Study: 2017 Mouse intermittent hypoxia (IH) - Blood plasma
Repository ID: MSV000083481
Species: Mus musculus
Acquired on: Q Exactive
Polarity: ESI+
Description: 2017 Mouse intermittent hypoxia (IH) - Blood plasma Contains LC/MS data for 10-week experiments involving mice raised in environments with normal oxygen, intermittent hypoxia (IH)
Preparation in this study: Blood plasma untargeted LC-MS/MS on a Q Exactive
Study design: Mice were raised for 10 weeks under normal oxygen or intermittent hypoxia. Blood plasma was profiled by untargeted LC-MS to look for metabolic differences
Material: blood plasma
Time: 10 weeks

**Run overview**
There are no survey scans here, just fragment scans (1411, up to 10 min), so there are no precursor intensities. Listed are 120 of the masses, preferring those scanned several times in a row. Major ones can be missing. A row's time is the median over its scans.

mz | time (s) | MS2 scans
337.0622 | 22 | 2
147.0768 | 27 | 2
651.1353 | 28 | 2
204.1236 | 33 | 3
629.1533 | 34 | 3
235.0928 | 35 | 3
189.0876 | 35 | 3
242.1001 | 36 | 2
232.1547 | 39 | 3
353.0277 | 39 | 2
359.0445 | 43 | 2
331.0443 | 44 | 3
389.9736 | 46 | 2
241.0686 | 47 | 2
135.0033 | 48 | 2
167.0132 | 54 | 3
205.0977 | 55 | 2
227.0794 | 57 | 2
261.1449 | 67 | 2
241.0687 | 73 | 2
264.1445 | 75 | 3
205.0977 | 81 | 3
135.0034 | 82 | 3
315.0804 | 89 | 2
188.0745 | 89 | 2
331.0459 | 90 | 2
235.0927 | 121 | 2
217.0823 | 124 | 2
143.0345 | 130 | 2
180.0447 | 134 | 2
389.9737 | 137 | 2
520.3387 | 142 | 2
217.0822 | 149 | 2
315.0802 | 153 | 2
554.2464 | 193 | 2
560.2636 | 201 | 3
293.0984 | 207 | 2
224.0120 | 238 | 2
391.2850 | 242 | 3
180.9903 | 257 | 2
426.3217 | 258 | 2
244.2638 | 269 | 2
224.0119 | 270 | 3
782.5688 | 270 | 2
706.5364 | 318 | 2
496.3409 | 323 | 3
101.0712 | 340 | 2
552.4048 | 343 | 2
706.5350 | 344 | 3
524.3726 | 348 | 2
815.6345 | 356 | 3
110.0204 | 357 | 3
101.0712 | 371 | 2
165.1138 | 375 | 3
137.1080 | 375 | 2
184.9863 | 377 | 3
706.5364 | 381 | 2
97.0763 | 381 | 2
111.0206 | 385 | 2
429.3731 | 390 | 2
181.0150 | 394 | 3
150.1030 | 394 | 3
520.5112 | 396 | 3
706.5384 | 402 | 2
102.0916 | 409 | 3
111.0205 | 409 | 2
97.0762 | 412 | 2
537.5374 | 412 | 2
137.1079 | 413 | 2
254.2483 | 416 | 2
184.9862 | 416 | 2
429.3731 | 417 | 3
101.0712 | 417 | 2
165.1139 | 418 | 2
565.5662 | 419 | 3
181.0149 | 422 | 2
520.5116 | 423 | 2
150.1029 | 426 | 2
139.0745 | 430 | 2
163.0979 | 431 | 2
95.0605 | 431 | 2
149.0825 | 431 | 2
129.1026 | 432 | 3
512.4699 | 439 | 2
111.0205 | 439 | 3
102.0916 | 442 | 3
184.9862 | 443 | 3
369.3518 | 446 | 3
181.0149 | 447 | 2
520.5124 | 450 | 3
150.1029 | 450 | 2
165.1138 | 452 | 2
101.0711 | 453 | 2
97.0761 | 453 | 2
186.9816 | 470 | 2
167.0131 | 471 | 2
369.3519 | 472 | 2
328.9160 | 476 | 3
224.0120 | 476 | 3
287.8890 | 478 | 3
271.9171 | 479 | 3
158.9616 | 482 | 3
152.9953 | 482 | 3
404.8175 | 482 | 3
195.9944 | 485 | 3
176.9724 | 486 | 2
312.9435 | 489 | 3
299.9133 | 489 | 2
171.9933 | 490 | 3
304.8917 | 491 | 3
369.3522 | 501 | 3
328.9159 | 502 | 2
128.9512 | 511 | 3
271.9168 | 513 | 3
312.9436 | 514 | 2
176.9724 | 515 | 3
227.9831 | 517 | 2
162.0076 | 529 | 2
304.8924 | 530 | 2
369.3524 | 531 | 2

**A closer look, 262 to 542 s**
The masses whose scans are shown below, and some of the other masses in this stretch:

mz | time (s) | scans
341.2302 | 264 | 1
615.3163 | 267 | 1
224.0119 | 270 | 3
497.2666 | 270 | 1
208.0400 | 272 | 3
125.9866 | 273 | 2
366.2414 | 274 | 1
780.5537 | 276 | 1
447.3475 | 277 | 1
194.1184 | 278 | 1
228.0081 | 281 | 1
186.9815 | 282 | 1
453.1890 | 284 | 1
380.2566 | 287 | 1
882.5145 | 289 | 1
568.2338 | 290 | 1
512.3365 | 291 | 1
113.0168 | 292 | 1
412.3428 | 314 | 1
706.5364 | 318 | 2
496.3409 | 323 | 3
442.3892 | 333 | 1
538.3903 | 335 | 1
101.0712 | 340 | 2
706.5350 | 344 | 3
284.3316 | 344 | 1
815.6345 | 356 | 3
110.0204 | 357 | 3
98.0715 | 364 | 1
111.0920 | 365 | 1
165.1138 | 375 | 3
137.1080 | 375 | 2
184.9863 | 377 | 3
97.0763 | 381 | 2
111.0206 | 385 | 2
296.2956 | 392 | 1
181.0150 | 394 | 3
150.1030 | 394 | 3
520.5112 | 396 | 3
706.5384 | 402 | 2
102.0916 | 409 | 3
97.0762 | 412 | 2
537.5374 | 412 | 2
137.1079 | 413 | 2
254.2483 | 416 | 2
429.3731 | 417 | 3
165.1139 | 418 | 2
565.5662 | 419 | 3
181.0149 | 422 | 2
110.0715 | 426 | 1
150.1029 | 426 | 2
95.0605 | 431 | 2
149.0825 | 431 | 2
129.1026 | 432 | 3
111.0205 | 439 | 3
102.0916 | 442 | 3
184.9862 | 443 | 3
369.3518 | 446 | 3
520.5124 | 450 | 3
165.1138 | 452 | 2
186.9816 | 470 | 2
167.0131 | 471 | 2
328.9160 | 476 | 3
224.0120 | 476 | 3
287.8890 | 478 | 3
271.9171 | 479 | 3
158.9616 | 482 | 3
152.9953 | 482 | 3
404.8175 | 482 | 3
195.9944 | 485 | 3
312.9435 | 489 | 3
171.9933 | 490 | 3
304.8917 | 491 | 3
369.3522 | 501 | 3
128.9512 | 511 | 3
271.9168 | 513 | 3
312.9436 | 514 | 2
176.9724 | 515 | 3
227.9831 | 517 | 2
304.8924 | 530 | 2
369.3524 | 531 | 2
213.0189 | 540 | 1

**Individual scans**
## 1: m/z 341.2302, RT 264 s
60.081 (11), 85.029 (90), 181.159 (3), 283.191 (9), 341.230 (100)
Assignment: Small ions: 85.029 C4H5O2+, 60.081 C3H10N+.

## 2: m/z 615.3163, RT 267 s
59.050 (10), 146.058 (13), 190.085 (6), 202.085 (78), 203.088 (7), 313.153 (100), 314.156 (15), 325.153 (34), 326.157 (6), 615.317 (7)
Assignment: Likely Urobilinogen, CCC1=C(C)C(Cc2[nH]c(Cc3[nH]c(CC4NC(=O)C(C)=C4CC)c(C)c3CCC(=O)O)c(CCC(=O)O)c2C)NC1=O (C33H44N4O6, [M+Na]+).
Peak assignments: 59.050: C3H7O+; 146.058: C7H9NNaO+; 190.085: C9H13NNaO2+; 202.085: C10H13NNaO2+; 615.317: C33H44N4NaO6+ (precursor)
Possible structures for C33H44N4O6 [M+Na]+ (probability): Urobilinogen, CCC1=C(C)C(Cc2[nH]c(Cc3[nH]c(CC4NC(=O)C(C)=C4CC)c(C)c3CCC(=O)O)c(CCC(=O)O)c2C)NC1=O (73%); CCC1=C(C)C(Cc2[nH]c(Cc3[nH]c(CC4NC(=O)C(CC)=C4C)c(C)c3CCC(=O)O)c(CCC(=O)O)c2C)NC1=O (8%); not listed (19%)

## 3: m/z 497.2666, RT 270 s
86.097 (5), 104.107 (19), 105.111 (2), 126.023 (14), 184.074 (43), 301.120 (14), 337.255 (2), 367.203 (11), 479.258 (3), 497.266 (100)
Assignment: Small ions: 104.107 C5H14NO+, 86.097 C5H12N+.

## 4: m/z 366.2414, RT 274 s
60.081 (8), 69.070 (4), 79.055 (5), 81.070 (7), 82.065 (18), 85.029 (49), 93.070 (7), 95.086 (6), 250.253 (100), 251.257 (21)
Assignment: Best ion formula, uncertain: C17H37NO5P+. Some main peaks are unassigned, so the spectrum may be mixed.

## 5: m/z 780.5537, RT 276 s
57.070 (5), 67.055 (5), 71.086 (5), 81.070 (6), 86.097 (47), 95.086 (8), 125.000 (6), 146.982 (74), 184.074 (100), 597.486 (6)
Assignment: Tentatively the lipid PC 36:5 (C44H78NO8P, [M+H]+).
Peak assignments: 57.070: C4H9+; 67.055: C5H7+; 71.086: C5H11+; 81.070: C6H9+; 86.097: C5H12N+; 95.086: C7H11+; 125.000: C2H6O4P+; 184.074: C5H15NO4P+; 597.486: C32H70O7P+

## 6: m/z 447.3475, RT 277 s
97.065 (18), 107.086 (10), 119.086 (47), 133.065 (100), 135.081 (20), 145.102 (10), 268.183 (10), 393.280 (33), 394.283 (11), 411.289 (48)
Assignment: Best ion formula, uncertain: C28H47O4+. The call may need more than this one scan.
Peak assignments: 97.065: C6H9O+; 107.086: C8H11+; 119.086: C9H11+; 133.065: C9H9O+; 135.081: C9H11O+; 145.102: C11H13+

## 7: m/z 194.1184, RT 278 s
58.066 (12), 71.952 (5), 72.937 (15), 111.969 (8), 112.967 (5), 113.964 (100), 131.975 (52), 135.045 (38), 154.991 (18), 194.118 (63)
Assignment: Best ion formula, uncertain: C11H16NO2+. A better scan would help confirm this. Some main peaks are unassigned, so the spectrum may be mixed.

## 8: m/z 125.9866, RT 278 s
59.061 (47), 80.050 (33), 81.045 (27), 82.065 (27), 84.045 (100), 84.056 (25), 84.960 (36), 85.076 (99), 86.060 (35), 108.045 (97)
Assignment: No confident match or formula.

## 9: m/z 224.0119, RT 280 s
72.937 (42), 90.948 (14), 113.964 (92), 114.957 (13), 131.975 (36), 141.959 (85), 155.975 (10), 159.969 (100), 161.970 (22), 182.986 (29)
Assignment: Reads as inorganic or metal-containing ion.

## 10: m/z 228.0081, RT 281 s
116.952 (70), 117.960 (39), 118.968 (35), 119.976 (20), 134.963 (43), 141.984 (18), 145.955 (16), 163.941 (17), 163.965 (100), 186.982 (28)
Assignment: Reads as inorganic or metal-containing ion.

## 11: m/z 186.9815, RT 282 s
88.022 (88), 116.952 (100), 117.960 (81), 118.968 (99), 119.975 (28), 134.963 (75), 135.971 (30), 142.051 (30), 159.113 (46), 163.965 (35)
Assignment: Reads as inorganic or metal-containing ion. A better scan would help confirm this.

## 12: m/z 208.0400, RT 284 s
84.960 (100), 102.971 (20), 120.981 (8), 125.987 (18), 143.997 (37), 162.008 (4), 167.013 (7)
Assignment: Reads as calcium adduct ion (CaC7H10N3O2+).

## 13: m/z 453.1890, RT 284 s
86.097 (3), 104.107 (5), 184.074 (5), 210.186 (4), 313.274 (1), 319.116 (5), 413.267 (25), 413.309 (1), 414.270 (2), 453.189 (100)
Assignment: Small ions: 104.107 C5H14NO+, 86.097 C5H12N+.

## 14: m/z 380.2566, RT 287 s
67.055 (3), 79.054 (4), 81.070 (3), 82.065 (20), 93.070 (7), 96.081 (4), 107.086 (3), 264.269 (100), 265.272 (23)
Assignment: Likely the lipid SPBP 18:1;O2 (C18H38NO5P, [M+H]+). Some main peaks are unassigned, so the spectrum may be mixed.

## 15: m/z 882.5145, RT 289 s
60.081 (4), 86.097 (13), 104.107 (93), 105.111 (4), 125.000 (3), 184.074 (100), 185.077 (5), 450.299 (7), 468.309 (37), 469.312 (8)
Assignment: Small ions: 104.107 C5H14NO+, 86.097 C5H12N+.

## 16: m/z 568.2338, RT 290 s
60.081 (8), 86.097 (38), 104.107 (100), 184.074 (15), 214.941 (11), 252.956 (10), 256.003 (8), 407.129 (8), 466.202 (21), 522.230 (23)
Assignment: Mass differences fit CH2O2 to 522.230. Small ions: 104.107 C5H14NO+, 86.097 C5H12N+, 60.081 C3H10N+.

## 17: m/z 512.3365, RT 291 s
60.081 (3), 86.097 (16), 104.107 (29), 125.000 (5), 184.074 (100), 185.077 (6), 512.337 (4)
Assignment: Tentatively the lipid LPC 16:0;O (C24H50NO8P, [M+H]+).
Peak assignments: 86.097: C5H12N+; 104.107: C5H14NO+; 125.000: C2H6O4P+; 184.074: C5H15NO4P+; 512.337: C24H51NO8P+ (precursor)

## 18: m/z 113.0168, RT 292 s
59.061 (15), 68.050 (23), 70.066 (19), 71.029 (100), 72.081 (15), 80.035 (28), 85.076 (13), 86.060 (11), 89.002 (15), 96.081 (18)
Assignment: Unassigned.

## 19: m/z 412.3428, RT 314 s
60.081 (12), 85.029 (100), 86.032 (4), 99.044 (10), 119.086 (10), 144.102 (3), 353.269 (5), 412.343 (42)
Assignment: [M+H]+ of CAR 17:1, C24H45NO4 (rule-based lipid annotation). Double-bond position and branching are not determined.
Peak assignments: 60.081: C3H10N+; 85.029: C4H5O2+; 99.044: C5H7O2+; 119.086: C9H11+; 353.269: C21H37O4+; 412.343: C24H46NO4+ (precursor)

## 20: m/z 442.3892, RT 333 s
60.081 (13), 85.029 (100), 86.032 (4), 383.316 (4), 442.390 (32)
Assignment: Lipid: CAR 19:0 (C26H51NO4, [M+H]+).
Peak assignments: 60.081: C3H10N+; 85.029: C4H5O2+; 383.316: C23H43O4+; 442.390: C26H52NO4+ (precursor)

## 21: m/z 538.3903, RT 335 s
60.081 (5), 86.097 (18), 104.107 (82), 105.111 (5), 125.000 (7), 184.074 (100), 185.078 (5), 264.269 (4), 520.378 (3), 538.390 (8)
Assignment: Tentatively the lipid LPC 19:0 (C27H56NO7P, [M+H]+).
Peak assignments: 60.081: C3H10N+; 86.097: C5H12N+; 104.107: C5H14NO+; 125.000: C2H6O4P+; 184.074: C5H15NO4P+; 538.390: C27H57NO7P+ (precursor)

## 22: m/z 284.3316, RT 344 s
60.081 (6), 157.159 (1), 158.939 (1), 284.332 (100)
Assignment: Ion formula C19H42N+; adduct and structure open.
Peak assignments: 60.081: C3H10N+; 284.332: C19H42N+ (precursor)

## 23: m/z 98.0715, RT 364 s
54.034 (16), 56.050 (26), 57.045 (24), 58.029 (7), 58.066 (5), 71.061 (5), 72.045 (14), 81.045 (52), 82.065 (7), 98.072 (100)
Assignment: Ion formula C4H8N3+; adduct and structure open.
Peak assignments: 54.034: C3H4N+; 56.050: C3H6N+; 57.045: C2H5N2+; 58.066: C3H8N+; 71.061: C3H7N2+; 81.045: C4H5N2+; 98.072: C4H8N3+ (precursor)

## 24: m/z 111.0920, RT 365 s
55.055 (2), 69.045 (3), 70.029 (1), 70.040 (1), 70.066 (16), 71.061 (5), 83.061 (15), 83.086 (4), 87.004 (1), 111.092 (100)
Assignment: Ion formula C6H11N2+; adduct and structure open.
Peak assignments: 55.055: C4H7+; 69.045: C3H5N2+; 70.066: C4H8N+; 71.061: C3H7N2+; 83.061: C4H7N2+; 111.092: C6H11N2+ (precursor)

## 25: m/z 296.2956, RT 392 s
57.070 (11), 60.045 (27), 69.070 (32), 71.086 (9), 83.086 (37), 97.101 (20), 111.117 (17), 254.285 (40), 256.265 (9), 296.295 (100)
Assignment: Ion formula C19H38NO+; adduct and structure open.
Peak assignments: 57.070: C4H9+; 60.045: C2H6NO+; 69.070: C5H9+; 71.086: C5H11+; 83.086: C6H11+; 97.101: C7H13+; 111.117: C8H15+; 254.285: C17H36N+; 256.265: C16H34NO+; 296.295: C19H38NO+ (precursor)

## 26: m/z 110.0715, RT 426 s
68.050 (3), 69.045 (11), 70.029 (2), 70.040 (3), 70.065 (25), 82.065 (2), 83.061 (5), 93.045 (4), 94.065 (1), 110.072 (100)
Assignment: Ion formula C5H8N3+; adduct and structure open.
Peak assignments: 68.050: C4H6N+; 69.045: C3H5N2+; 70.065: C4H8N+; 83.061: C4H7N2+; 93.045: C5H5N2+; 110.072: C5H8N3+ (precursor)

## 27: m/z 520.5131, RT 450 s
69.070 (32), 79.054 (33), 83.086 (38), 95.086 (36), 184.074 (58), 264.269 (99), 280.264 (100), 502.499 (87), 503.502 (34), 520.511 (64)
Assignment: Small ions: 95.086 C7H11+, 83.086 C6H11+, 79.054 C6H7+, 69.070 C5H9+.

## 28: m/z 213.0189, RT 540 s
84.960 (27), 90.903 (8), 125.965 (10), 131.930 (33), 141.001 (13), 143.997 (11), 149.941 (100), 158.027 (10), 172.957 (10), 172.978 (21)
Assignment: Reads as inorganic or metal-containing ion.

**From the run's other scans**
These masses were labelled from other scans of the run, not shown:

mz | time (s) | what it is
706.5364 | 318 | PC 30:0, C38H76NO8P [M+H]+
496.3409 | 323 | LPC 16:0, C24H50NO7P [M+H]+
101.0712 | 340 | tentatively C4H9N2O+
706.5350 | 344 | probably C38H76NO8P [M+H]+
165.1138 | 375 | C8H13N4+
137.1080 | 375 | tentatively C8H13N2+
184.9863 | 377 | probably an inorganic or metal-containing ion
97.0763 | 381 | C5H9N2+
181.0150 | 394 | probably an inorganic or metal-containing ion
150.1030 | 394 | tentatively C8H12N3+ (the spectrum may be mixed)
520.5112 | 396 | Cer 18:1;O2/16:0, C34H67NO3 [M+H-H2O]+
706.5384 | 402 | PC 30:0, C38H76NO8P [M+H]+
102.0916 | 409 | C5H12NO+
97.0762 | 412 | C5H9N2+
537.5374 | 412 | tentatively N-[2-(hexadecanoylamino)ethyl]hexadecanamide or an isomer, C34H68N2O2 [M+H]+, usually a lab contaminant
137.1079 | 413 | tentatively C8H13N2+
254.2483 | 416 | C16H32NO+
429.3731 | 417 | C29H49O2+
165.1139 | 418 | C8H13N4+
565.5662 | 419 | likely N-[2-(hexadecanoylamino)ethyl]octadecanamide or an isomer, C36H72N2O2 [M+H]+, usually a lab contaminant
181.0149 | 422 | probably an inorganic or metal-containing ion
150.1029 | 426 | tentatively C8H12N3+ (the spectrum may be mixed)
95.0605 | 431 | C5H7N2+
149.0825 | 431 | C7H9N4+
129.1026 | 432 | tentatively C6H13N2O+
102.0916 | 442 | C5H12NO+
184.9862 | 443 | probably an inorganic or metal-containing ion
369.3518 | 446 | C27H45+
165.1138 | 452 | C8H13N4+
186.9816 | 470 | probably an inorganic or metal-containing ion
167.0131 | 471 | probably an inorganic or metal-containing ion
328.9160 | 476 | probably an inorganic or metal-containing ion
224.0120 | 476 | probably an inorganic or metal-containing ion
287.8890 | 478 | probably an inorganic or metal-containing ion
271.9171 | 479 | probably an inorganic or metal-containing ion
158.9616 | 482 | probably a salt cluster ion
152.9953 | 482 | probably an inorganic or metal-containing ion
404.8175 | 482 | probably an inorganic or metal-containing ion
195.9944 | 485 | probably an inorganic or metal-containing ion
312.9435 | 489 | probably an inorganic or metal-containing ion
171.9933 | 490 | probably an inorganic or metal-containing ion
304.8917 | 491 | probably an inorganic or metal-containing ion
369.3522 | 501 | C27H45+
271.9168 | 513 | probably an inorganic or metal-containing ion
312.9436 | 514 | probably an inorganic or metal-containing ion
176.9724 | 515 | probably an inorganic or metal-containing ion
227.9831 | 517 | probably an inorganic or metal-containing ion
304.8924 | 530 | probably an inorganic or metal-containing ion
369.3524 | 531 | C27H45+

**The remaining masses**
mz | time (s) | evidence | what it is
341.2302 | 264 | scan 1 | unknown
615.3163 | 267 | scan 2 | likely Urobilinogen, C33H44N4O6 [M+Na]+
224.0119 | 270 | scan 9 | probably an inorganic or metal-containing ion
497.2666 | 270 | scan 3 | unknown
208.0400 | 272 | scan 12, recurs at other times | probably a calcium adduct ion (perhaps background, or a peak's tail)
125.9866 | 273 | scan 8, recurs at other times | unknown (perhaps background, or a peak's tail)
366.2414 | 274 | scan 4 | tentatively C17H37NO5P+ (the spectrum may be mixed)
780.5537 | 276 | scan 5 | tentatively PC 36:5, C44H78NO8P [M+H]+
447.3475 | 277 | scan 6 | tentatively C28H47O4+
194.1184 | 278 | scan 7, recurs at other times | tentatively C11H16NO2+ (the spectrum may be mixed) (perhaps background, or a peak's tail)
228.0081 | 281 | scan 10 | probably an inorganic or metal-containing ion
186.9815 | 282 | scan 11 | probably an inorganic or metal-containing ion
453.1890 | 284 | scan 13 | unknown
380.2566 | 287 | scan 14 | likely SPBP 18:1;O2, C18H38NO5P [M+H]+ (the spectrum may be mixed)
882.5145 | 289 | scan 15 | unknown
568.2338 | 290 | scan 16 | unknown
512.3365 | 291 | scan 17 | tentatively LPC 16:0;O, C24H50NO8P [M+H]+
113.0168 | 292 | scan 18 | unknown
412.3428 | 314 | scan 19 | CAR 17:1, C24H45NO4 [M+H]+
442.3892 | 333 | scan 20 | CAR 19:0, C26H51NO4 [M+H]+
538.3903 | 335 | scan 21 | tentatively LPC 19:0, C27H56NO7P [M+H]+
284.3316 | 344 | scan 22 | C19H42N+
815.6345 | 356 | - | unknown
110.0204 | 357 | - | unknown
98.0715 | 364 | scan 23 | C4H8N3+
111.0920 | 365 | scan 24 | C6H11N2+
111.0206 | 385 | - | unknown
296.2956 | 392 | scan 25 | C19H38NO+
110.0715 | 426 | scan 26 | C5H8N3+
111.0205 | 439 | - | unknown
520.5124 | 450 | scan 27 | unknown
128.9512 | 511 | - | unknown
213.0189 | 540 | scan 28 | probably an inorganic or metal-containing ion